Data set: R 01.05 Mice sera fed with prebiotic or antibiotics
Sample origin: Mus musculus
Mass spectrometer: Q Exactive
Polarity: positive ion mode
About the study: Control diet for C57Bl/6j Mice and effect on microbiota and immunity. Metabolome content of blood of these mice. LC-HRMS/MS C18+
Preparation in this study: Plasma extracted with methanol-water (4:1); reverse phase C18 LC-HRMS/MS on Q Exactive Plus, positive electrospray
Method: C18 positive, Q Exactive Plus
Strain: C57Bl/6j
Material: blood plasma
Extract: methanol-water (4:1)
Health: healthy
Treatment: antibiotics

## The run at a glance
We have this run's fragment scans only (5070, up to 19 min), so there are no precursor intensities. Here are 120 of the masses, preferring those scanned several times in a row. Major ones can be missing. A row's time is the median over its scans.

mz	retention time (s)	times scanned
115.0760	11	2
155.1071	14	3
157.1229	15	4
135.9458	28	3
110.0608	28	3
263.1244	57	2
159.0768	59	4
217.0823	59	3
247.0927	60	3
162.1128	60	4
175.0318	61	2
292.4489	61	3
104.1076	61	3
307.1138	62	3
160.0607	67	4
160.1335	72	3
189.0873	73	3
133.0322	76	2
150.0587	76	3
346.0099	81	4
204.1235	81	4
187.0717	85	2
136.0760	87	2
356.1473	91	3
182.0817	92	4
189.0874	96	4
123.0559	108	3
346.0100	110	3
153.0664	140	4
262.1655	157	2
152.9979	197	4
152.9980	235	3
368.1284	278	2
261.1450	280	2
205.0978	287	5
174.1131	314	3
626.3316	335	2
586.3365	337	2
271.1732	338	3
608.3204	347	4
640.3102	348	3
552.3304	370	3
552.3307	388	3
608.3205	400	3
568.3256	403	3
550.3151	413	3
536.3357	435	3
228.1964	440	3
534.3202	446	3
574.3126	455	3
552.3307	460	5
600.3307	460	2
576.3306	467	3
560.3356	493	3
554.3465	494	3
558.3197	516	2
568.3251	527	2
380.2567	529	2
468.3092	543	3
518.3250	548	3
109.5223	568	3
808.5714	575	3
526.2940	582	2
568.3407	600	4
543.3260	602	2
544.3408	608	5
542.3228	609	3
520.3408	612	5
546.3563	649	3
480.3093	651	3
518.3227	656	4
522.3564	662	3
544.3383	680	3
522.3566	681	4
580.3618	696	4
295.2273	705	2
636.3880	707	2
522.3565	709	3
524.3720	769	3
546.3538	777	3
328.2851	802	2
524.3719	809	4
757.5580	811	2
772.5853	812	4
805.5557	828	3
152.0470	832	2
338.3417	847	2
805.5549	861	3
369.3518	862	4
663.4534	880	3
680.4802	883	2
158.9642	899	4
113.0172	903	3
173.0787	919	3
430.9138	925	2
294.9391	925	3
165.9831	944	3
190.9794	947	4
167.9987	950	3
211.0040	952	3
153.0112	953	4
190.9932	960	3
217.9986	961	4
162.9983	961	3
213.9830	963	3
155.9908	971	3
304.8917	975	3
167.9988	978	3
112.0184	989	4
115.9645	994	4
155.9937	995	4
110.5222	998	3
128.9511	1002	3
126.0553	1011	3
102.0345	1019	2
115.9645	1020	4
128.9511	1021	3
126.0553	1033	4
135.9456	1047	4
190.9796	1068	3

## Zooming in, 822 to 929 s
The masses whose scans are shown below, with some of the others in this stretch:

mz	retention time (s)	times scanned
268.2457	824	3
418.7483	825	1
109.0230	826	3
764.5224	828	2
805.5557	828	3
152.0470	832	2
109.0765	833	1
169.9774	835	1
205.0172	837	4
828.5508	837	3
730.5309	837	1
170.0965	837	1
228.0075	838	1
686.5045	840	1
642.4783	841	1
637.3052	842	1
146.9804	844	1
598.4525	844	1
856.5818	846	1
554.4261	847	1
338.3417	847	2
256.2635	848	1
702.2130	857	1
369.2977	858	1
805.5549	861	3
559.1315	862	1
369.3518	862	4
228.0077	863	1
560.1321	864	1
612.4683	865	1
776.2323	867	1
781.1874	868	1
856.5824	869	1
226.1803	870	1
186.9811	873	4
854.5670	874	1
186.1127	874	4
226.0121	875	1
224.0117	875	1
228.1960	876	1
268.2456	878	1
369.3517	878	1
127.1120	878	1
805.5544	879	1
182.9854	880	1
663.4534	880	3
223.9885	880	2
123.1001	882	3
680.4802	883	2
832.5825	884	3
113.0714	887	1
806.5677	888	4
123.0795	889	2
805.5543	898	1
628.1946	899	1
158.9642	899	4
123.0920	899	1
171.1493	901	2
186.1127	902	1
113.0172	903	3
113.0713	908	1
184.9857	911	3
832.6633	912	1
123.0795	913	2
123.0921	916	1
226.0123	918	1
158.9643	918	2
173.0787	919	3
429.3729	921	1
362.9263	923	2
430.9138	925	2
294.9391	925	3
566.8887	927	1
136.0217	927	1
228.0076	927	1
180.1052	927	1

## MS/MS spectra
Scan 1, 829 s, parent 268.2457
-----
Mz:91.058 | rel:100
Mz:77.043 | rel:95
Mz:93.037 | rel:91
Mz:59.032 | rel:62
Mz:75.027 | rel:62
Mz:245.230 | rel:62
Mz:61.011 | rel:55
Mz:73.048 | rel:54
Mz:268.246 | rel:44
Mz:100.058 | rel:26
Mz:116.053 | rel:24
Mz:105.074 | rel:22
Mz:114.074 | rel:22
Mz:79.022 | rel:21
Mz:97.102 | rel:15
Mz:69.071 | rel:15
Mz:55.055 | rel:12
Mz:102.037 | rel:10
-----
Fragments with one fitting formula: 55.055 C4H7+.

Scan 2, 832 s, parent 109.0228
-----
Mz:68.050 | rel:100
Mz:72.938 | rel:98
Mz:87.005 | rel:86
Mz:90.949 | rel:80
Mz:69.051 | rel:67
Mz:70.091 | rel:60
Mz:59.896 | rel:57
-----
Reads as inorganic or metal-containing ion. This scan alone may not settle the call. Confidence 0.78.

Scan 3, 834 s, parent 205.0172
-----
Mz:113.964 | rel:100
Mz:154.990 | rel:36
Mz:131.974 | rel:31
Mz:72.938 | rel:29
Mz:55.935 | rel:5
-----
Reads as inorganic or metal-containing ion. Confidence 0.80.

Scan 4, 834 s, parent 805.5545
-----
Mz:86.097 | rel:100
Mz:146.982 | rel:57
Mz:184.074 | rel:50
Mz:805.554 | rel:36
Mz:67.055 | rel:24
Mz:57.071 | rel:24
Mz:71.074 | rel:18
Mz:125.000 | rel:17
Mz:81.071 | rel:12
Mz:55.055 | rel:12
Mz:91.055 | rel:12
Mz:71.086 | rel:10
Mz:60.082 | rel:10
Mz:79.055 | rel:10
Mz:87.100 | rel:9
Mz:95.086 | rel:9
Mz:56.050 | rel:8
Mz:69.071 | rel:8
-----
Best ion formula, uncertain: C45H78N2O8P+. This ion alone may not settle the call. Confidence 0.61.
Fragment ions:
  805.554: C45H78N2O8P+ precursor
  184.074: C5H15NO4P+
  125.000: C2H6O4P+
  95.086: C7H11+
  91.055: C7H7+
  86.097: C5H12N+
  81.071: C6H9+
  79.055: C6H7+
  71.086: C5H11+
  69.071: C5H9+
  67.055: C5H7+
  60.082: C3H10N+
  57.071: C4H9+
  56.050: C3H6N+
  55.055: C4H7+

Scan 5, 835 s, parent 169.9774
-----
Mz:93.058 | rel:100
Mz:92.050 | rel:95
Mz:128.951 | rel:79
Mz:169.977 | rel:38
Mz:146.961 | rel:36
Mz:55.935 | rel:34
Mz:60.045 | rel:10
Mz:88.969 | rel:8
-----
Reads as inorganic or metal-containing ion. Confidence 0.80.

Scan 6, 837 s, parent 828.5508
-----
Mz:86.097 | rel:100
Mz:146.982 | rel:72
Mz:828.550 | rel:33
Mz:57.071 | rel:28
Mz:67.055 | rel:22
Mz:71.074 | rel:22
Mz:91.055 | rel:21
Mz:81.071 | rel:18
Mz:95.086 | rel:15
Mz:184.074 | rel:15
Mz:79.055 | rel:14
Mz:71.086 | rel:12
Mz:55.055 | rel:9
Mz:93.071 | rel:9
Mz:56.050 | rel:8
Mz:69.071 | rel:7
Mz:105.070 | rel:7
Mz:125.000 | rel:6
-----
Probably PC 38:6, C46H80NO8P, as [M+Na]+. Confidence 0.84.
Fragment ions:
  828.550: C46H80NNaO8P+ precursor
  146.982: C2H5NaO4P+
  105.070: C8H9+
  95.086: C7H11+
  93.071: C7H9+
  91.055: C7H7+
  86.097: C5H12N+
  81.071: C6H9+
  79.055: C6H7+
  71.086: C5H11+
  69.071: C5H9+
  67.055: C5H7+
  57.071: C4H9+
  56.050: C3H6N+
  55.055: C4H7+

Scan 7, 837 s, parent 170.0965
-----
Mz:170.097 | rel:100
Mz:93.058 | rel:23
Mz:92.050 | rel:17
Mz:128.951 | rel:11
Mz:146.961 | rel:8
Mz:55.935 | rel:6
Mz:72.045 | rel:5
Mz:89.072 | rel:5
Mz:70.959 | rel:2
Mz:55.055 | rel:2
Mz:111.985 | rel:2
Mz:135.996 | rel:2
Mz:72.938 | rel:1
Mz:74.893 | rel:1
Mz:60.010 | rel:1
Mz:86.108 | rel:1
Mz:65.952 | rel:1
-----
Ion formula C12H12N+; adduct and structure open. Confidence 0.95. Likely class: Benzene and substituted derivatives. This scan alone may not settle the call.
Fragment ions:
  170.097: C12H12N+ precursor
  93.058: C6H7N+•
  92.050: C6H6N+
  55.055: C4H7+

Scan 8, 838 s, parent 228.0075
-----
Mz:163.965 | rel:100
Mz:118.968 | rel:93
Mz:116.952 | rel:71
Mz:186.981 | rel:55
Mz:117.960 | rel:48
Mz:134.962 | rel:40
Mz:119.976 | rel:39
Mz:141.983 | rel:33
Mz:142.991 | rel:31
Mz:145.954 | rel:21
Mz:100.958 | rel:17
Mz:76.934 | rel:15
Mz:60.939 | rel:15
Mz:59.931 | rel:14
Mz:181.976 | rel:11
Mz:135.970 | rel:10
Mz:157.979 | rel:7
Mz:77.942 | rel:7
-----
Reads as inorganic or metal-containing ion. Confidence 0.80.

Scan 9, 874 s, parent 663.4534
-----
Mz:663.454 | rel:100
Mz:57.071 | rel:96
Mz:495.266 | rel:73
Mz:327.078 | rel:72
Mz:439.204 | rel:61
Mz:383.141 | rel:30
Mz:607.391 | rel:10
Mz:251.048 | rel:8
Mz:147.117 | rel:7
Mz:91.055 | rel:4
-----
Fragments with one fitting formula: 147.117 C11H15+, 57.071 C4H9+. Tentative formulas, best first: C44H59N2O3+, score 0.12.

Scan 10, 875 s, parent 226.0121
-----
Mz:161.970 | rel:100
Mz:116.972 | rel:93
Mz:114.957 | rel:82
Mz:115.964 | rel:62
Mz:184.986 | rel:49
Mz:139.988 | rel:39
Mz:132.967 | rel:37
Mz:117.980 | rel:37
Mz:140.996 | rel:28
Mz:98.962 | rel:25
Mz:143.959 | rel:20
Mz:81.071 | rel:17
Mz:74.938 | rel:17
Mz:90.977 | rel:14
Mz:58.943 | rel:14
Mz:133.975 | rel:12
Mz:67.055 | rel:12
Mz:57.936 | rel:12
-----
Reads as inorganic or metal-containing ion. Confidence 0.80.

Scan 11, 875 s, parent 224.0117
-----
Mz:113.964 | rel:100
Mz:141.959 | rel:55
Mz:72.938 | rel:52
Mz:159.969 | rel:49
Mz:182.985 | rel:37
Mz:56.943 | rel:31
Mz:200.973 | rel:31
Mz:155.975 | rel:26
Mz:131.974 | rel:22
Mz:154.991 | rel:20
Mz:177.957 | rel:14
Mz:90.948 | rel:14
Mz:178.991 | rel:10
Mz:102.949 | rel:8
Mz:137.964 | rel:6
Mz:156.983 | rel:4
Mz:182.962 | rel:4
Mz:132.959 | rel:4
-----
Reads as inorganic or metal-containing ion. Confidence 0.80.

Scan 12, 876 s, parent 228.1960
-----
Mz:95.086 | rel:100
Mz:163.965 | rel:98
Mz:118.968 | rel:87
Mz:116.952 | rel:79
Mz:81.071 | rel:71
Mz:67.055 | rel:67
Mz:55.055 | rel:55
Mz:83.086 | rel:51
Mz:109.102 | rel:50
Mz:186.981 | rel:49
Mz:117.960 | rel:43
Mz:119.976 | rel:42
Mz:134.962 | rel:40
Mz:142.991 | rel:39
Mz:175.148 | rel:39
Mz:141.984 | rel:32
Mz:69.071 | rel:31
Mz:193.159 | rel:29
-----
Ion formula C13H26NO2+; adduct and structure open. Much of the strong signal is not assigned to this ion.

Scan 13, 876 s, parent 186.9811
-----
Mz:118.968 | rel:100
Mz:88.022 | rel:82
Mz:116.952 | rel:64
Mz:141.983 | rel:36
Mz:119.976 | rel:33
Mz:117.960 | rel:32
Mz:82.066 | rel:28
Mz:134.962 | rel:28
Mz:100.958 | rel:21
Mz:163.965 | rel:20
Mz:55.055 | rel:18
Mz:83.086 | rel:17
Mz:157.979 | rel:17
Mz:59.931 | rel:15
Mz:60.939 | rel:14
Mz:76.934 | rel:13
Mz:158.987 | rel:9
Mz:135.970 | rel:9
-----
Reads as inorganic or metal-containing ion. Confidence 0.80.

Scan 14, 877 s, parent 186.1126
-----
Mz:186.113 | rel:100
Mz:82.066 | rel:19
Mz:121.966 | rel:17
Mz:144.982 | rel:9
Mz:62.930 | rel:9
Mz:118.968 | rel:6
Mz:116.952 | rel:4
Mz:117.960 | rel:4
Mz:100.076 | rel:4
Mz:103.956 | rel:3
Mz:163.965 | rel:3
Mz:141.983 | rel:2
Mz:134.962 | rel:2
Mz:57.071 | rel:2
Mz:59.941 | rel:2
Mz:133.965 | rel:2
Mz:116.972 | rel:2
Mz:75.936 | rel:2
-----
Reads as inorganic or metal-containing ion. This scan alone may not settle the call. Confidence 0.74.

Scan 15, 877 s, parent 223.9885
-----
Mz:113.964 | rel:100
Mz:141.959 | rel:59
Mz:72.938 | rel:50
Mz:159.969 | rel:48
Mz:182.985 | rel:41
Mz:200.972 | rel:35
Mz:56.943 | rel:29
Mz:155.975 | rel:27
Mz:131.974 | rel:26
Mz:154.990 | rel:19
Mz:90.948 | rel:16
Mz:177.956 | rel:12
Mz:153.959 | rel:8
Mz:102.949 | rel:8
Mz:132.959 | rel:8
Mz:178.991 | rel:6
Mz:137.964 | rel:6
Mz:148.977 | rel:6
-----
Reads as inorganic or metal-containing ion. Confidence 0.80.

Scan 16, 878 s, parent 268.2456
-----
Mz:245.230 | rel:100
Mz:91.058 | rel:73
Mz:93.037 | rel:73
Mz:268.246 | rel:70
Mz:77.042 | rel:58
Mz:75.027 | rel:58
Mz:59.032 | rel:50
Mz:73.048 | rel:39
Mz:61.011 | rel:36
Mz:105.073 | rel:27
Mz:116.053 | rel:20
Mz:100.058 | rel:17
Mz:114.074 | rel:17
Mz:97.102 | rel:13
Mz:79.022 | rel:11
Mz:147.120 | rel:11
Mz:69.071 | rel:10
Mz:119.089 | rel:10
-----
No confident match or formula.

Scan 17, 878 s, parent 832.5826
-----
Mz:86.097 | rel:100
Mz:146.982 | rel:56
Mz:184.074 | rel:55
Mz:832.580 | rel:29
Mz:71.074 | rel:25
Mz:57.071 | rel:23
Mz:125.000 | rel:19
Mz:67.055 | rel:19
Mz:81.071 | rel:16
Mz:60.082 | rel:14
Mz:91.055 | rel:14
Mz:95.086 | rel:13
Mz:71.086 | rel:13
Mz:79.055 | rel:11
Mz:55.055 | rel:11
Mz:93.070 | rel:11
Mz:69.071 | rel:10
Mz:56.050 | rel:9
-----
A weak lead: PC 38:4, C46H84NO8P, [M+Na]+. Confidence 0.69.
Fragment ions:
  832.580: C46H84NNaO8P+ precursor
  146.982: C2H5NaO4P+
  95.086: C7H11+
  93.070: C7H9+
  91.055: C7H7+
  86.097: C5H12N+
  81.071: C6H9+
  79.055: C6H7+
  71.086: C5H11+
  69.071: C5H9+
  67.055: C5H7+
  60.082: C3H10N+
  57.071: C4H9+
  56.050: C3H6N+
  55.055: C4H7+

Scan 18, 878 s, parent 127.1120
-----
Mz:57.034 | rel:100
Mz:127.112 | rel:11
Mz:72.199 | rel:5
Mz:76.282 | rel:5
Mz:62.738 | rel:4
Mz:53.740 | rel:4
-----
Ion C8H15O+, likely [M+H]+ of C8H14O; structure open. This scan alone may not settle the call. Confidence 0.83.
Fragment ions:
  127.112: C8H15O+ precursor
  57.034: C3H5O+

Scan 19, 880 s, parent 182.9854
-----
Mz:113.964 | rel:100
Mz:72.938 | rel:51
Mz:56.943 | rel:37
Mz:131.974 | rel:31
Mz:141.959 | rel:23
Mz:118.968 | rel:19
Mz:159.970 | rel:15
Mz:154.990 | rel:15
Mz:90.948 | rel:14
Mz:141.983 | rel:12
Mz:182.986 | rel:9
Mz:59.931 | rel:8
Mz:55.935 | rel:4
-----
Reads as inorganic or metal-containing ion. Confidence 0.80.

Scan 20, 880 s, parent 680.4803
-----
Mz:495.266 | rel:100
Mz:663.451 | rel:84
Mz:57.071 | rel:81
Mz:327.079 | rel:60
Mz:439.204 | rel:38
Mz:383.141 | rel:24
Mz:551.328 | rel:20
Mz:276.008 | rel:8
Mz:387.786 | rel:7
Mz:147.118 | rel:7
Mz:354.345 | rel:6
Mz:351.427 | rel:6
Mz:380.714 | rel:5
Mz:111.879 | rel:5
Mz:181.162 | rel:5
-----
Best ion formula, uncertain: C42H67NO4P+. This ion alone may not settle the call. Confidence 0.81.
Fragment ions:
  495.266: C30H40O4P+
  439.204: C26H32O4P+
  327.079: C18H16O4P+
  147.118: C11H15+
  57.071: C4H9+

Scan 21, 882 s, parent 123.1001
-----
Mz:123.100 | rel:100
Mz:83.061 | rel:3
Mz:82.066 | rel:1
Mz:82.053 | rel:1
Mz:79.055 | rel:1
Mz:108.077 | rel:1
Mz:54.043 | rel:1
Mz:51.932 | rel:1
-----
No confident match or formula.

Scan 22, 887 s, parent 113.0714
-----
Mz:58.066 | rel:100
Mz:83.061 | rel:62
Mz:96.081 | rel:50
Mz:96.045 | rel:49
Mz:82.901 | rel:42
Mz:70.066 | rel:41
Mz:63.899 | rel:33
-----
Best ion formula, uncertain: C5H9N2O+. Confidence 0.85.
Fragment ions:
  96.045: C5H6NO+
  83.061: C4H7N2+
  70.066: C4H8N+
  58.066: C3H8N+

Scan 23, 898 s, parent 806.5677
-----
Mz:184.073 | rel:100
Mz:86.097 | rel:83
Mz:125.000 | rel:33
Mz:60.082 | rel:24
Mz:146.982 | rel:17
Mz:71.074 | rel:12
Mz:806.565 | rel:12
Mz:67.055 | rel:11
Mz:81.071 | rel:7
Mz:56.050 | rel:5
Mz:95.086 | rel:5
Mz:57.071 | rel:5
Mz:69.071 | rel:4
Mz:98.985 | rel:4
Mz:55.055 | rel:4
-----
Probably PC 38:6, C46H80NO8P, as [M+H]+. Confidence 0.81.
Fragment ions:
  806.565: C46H81NO8P+ precursor
  125.000: C2H6O4P+
  98.985: H4O4P+
  95.086: C7H11+
  86.097: C5H12N+
  81.071: C6H9+
  69.071: C5H9+
  67.055: C5H7+
  60.082: C3H10N+
  57.071: C4H9+
  56.050: C3H6N+
  55.055: C4H7+

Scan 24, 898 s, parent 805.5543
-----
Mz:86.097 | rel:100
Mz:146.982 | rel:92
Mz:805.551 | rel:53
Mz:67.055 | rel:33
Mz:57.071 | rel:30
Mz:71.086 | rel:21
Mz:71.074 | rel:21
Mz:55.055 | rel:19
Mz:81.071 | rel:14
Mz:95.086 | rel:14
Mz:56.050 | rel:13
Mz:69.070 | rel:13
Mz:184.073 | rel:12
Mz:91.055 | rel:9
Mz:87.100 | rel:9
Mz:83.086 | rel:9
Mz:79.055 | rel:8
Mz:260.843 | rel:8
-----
Probably PC 36:4, C44H80NO8P, as [M+Na]+. The selected precursor is its M+1 isotope peak. Confidence 0.76.

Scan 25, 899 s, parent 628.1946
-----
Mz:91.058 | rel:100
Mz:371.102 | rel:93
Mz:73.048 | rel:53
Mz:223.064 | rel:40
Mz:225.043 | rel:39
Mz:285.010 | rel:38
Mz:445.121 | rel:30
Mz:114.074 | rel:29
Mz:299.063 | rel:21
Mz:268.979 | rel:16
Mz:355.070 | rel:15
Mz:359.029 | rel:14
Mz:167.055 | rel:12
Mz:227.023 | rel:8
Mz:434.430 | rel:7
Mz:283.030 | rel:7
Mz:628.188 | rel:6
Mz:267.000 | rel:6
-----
Reads as siloxane background ion. Confidence 0.95.

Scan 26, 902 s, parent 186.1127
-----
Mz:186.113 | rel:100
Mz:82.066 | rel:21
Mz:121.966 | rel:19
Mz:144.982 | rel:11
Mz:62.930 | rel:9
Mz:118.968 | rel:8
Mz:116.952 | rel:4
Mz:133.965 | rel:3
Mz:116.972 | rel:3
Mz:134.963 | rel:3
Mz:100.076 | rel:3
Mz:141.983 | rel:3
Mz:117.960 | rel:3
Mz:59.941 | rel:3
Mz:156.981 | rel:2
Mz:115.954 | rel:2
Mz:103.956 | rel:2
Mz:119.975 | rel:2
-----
Reads as inorganic or metal-containing ion. This scan alone may not settle the call. Confidence 0.71.

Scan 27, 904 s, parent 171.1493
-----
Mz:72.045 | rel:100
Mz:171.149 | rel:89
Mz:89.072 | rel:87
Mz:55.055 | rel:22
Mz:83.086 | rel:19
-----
Ion C9H19N2O+, likely [M+H]+ of C9H18N2O; structure open. Confidence 0.90.
Fragment ions:
  171.149: C9H19N2O+ precursor
  89.072: C3H9N2O+
  83.086: C6H11+
  72.045: C3H6NO+
  55.055: C4H7+
Candidates for C9H18N2O [M+H]+, with the chance of each:
  3-Cyclohexyl-1,1-dimethylurea, CN(C)C(=O)NC1CCCCC1 (28%)
  other (72%)

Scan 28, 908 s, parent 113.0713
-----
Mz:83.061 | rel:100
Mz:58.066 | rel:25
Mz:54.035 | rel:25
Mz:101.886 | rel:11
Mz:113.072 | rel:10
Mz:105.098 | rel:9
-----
Ion C5H9N2O+, likely [M+H]+ of C5H8N2O; structure open. This scan alone may not settle the call. Confidence 0.85.
Fragment ions:
  113.072: C5H9N2O+ precursor
  83.061: C4H7N2+
  58.066: C3H8N+
  54.035: C3H4N+
Candidates for C5H8N2O [M+H]+, with the chance of each:
  2H-pyrimidin-1-ylmethanol, OCN1C=CC=NC1 (25%)
  other (75%)

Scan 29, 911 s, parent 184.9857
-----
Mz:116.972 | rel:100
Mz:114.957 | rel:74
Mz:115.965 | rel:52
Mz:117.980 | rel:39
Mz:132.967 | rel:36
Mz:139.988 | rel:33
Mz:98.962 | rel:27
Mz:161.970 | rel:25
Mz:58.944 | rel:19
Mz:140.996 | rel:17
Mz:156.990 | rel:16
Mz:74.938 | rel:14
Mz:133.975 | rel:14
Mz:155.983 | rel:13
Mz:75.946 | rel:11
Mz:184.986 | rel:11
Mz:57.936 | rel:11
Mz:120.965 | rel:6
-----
Reads as inorganic or metal-containing ion. Confidence 0.80.

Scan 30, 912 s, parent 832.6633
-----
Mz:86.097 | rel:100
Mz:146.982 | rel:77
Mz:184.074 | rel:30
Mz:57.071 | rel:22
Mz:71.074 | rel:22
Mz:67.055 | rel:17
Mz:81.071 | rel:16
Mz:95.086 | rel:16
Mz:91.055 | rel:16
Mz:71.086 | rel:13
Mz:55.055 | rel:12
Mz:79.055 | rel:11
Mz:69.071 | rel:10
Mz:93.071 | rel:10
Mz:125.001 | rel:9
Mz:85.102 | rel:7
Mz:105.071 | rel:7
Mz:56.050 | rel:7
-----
A weak lead: HexCer 42:2;O2, C48H91NO8, [M+Na]+. This ion alone may not settle the call. Confidence 0.67.
Fragment ions:
  105.071: C8H9+
  95.086: C7H11+
  93.071: C7H9+
  91.055: C7H7+
  86.097: C5H12N+
  85.102: C6H13+
  81.071: C6H9+
  79.055: C6H7+
  71.086: C5H11+
  69.071: C5H9+
  67.055: C5H7+
  57.071: C4H9+
  56.050: C3H6N+
  55.055: C4H7+

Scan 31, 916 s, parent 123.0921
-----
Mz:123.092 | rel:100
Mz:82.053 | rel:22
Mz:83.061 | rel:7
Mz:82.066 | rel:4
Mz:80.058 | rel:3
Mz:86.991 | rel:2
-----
Tentative formulas, best first: C7H11N2+, score 0.77. Top candidate: [M+H]+ of C7H10N2. Under C7H11N2+: assigned ions: 83.061 C4H7N2+, 82.066 C5H8N+.

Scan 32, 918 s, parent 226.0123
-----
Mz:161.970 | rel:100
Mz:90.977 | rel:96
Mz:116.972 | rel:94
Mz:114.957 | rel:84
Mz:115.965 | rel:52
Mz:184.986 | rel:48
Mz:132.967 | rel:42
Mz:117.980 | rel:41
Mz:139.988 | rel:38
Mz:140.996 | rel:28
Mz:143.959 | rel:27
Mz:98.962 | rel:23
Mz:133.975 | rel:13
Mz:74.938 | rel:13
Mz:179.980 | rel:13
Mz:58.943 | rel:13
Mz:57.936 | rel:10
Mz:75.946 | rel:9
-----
Reads as inorganic or metal-containing ion. Confidence 0.80.

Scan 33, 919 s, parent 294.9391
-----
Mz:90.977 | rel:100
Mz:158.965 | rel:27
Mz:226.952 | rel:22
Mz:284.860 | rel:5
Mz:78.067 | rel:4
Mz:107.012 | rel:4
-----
Reads as salt cluster ion. Confidence 0.80.

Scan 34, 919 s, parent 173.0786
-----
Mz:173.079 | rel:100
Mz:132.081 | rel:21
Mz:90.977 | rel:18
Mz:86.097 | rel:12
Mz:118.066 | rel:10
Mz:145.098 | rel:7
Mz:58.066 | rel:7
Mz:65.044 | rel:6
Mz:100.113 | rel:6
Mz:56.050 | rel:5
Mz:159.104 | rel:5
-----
Fragments with one fitting formula: 56.050 C3H6N+.

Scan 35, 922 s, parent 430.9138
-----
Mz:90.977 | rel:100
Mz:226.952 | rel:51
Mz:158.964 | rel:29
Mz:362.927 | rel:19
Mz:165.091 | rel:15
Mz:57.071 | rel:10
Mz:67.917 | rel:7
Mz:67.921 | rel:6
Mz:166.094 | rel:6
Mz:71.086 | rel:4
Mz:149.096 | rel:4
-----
Reads as salt cluster ion. Confidence 0.80.

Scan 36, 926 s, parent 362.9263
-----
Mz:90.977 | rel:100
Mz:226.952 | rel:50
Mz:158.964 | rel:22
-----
Reads as salt cluster ion. Confidence 0.80.

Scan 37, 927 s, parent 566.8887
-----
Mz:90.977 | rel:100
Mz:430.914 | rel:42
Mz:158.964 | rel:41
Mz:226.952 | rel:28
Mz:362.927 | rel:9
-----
Reads as salt cluster ion. Confidence 0.80.

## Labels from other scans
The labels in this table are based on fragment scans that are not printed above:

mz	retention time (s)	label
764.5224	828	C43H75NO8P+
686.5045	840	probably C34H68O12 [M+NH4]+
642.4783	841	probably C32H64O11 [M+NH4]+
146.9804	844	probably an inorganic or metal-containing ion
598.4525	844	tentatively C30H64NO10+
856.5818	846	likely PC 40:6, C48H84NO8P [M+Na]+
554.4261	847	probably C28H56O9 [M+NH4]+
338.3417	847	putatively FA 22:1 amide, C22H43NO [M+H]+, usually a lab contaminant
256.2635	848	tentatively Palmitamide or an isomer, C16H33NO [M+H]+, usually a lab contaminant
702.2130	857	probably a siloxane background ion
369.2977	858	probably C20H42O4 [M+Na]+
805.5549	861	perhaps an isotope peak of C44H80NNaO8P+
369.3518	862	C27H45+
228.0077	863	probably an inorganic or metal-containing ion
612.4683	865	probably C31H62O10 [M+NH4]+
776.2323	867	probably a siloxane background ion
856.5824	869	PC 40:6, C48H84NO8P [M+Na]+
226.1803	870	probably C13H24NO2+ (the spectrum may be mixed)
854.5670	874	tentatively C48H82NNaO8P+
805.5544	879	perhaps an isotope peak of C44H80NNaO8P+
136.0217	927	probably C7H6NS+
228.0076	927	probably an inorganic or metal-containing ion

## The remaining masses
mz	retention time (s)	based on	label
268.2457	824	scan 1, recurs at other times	not assigned (perhaps background, or a peak's tail)
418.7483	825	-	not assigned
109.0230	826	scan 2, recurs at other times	probably an inorganic or metal-containing ion (perhaps background, or a peak's tail)
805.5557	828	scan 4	tentatively C45H78N2O8P+
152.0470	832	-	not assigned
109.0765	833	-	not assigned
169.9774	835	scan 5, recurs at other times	probably an inorganic or metal-containing ion (perhaps background, or a peak's tail)
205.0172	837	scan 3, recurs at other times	probably an inorganic or metal-containing ion (perhaps background, or a peak's tail)
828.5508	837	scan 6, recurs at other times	likely PC 38:6, C46H80NO8P [M+Na]+ (perhaps background, or a peak's tail)
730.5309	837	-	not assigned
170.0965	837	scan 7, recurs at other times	probably C12H12N+ (perhaps background, or a peak's tail)
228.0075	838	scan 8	probably an inorganic or metal-containing ion
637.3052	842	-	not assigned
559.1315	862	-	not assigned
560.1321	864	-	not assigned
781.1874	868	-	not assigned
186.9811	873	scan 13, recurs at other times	probably an inorganic or metal-containing ion (perhaps background, or a peak's tail)
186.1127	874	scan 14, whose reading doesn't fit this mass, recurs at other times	not assigned (perhaps background, or a peak's tail)
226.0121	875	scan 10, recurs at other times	probably an inorganic or metal-containing ion (perhaps background, or a peak's tail)
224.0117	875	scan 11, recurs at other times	probably an inorganic or metal-containing ion (perhaps background, or a peak's tail)
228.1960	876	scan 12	probably C13H26NO2+ (the spectrum may be mixed)
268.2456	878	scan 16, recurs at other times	not assigned (perhaps background, or a peak's tail)
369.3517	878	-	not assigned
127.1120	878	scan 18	probably C8H14O [M+H]+
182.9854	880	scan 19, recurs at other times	probably an inorganic or metal-containing ion (perhaps background, or a peak's tail)
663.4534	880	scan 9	not assigned
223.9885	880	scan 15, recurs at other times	probably an inorganic or metal-containing ion (perhaps background, or a peak's tail)
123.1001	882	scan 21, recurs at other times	not assigned (perhaps background, or a peak's tail)
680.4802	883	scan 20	tentatively C42H67NO4P+
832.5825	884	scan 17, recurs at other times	tentatively PC 38:4, C46H84NO8P [M+Na]+ (perhaps background, or a peak's tail)
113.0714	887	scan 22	tentatively C5H9N2O+
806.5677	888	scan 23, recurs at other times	likely PC 38:6, C46H80NO8P [M+H]+ (perhaps background, or a peak's tail)
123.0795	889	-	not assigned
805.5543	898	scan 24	perhaps an isotope peak of C44H80NNaO8P+
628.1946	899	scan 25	probably a siloxane background ion
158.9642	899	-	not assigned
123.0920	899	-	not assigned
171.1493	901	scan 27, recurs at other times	probably C9H18N2O [M+H]+ (perhaps background, or a peak's tail)
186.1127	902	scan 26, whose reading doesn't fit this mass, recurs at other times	not assigned (perhaps background, or a peak's tail)
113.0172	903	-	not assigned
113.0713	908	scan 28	probably C5H8N2O [M+H]+
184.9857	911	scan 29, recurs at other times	probably an inorganic or metal-containing ion (perhaps background, or a peak's tail)
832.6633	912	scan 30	tentatively HexCer 42:2;O2, C48H91NO8 [M+Na]+
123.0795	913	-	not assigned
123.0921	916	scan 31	not assigned
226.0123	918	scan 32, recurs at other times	probably an inorganic or metal-containing ion (perhaps background, or a peak's tail)
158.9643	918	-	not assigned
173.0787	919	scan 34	not assigned
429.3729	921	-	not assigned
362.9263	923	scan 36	probably a salt cluster ion
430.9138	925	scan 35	probably a salt cluster ion
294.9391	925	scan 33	probably a salt cluster ion
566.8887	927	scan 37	probably a salt cluster ion
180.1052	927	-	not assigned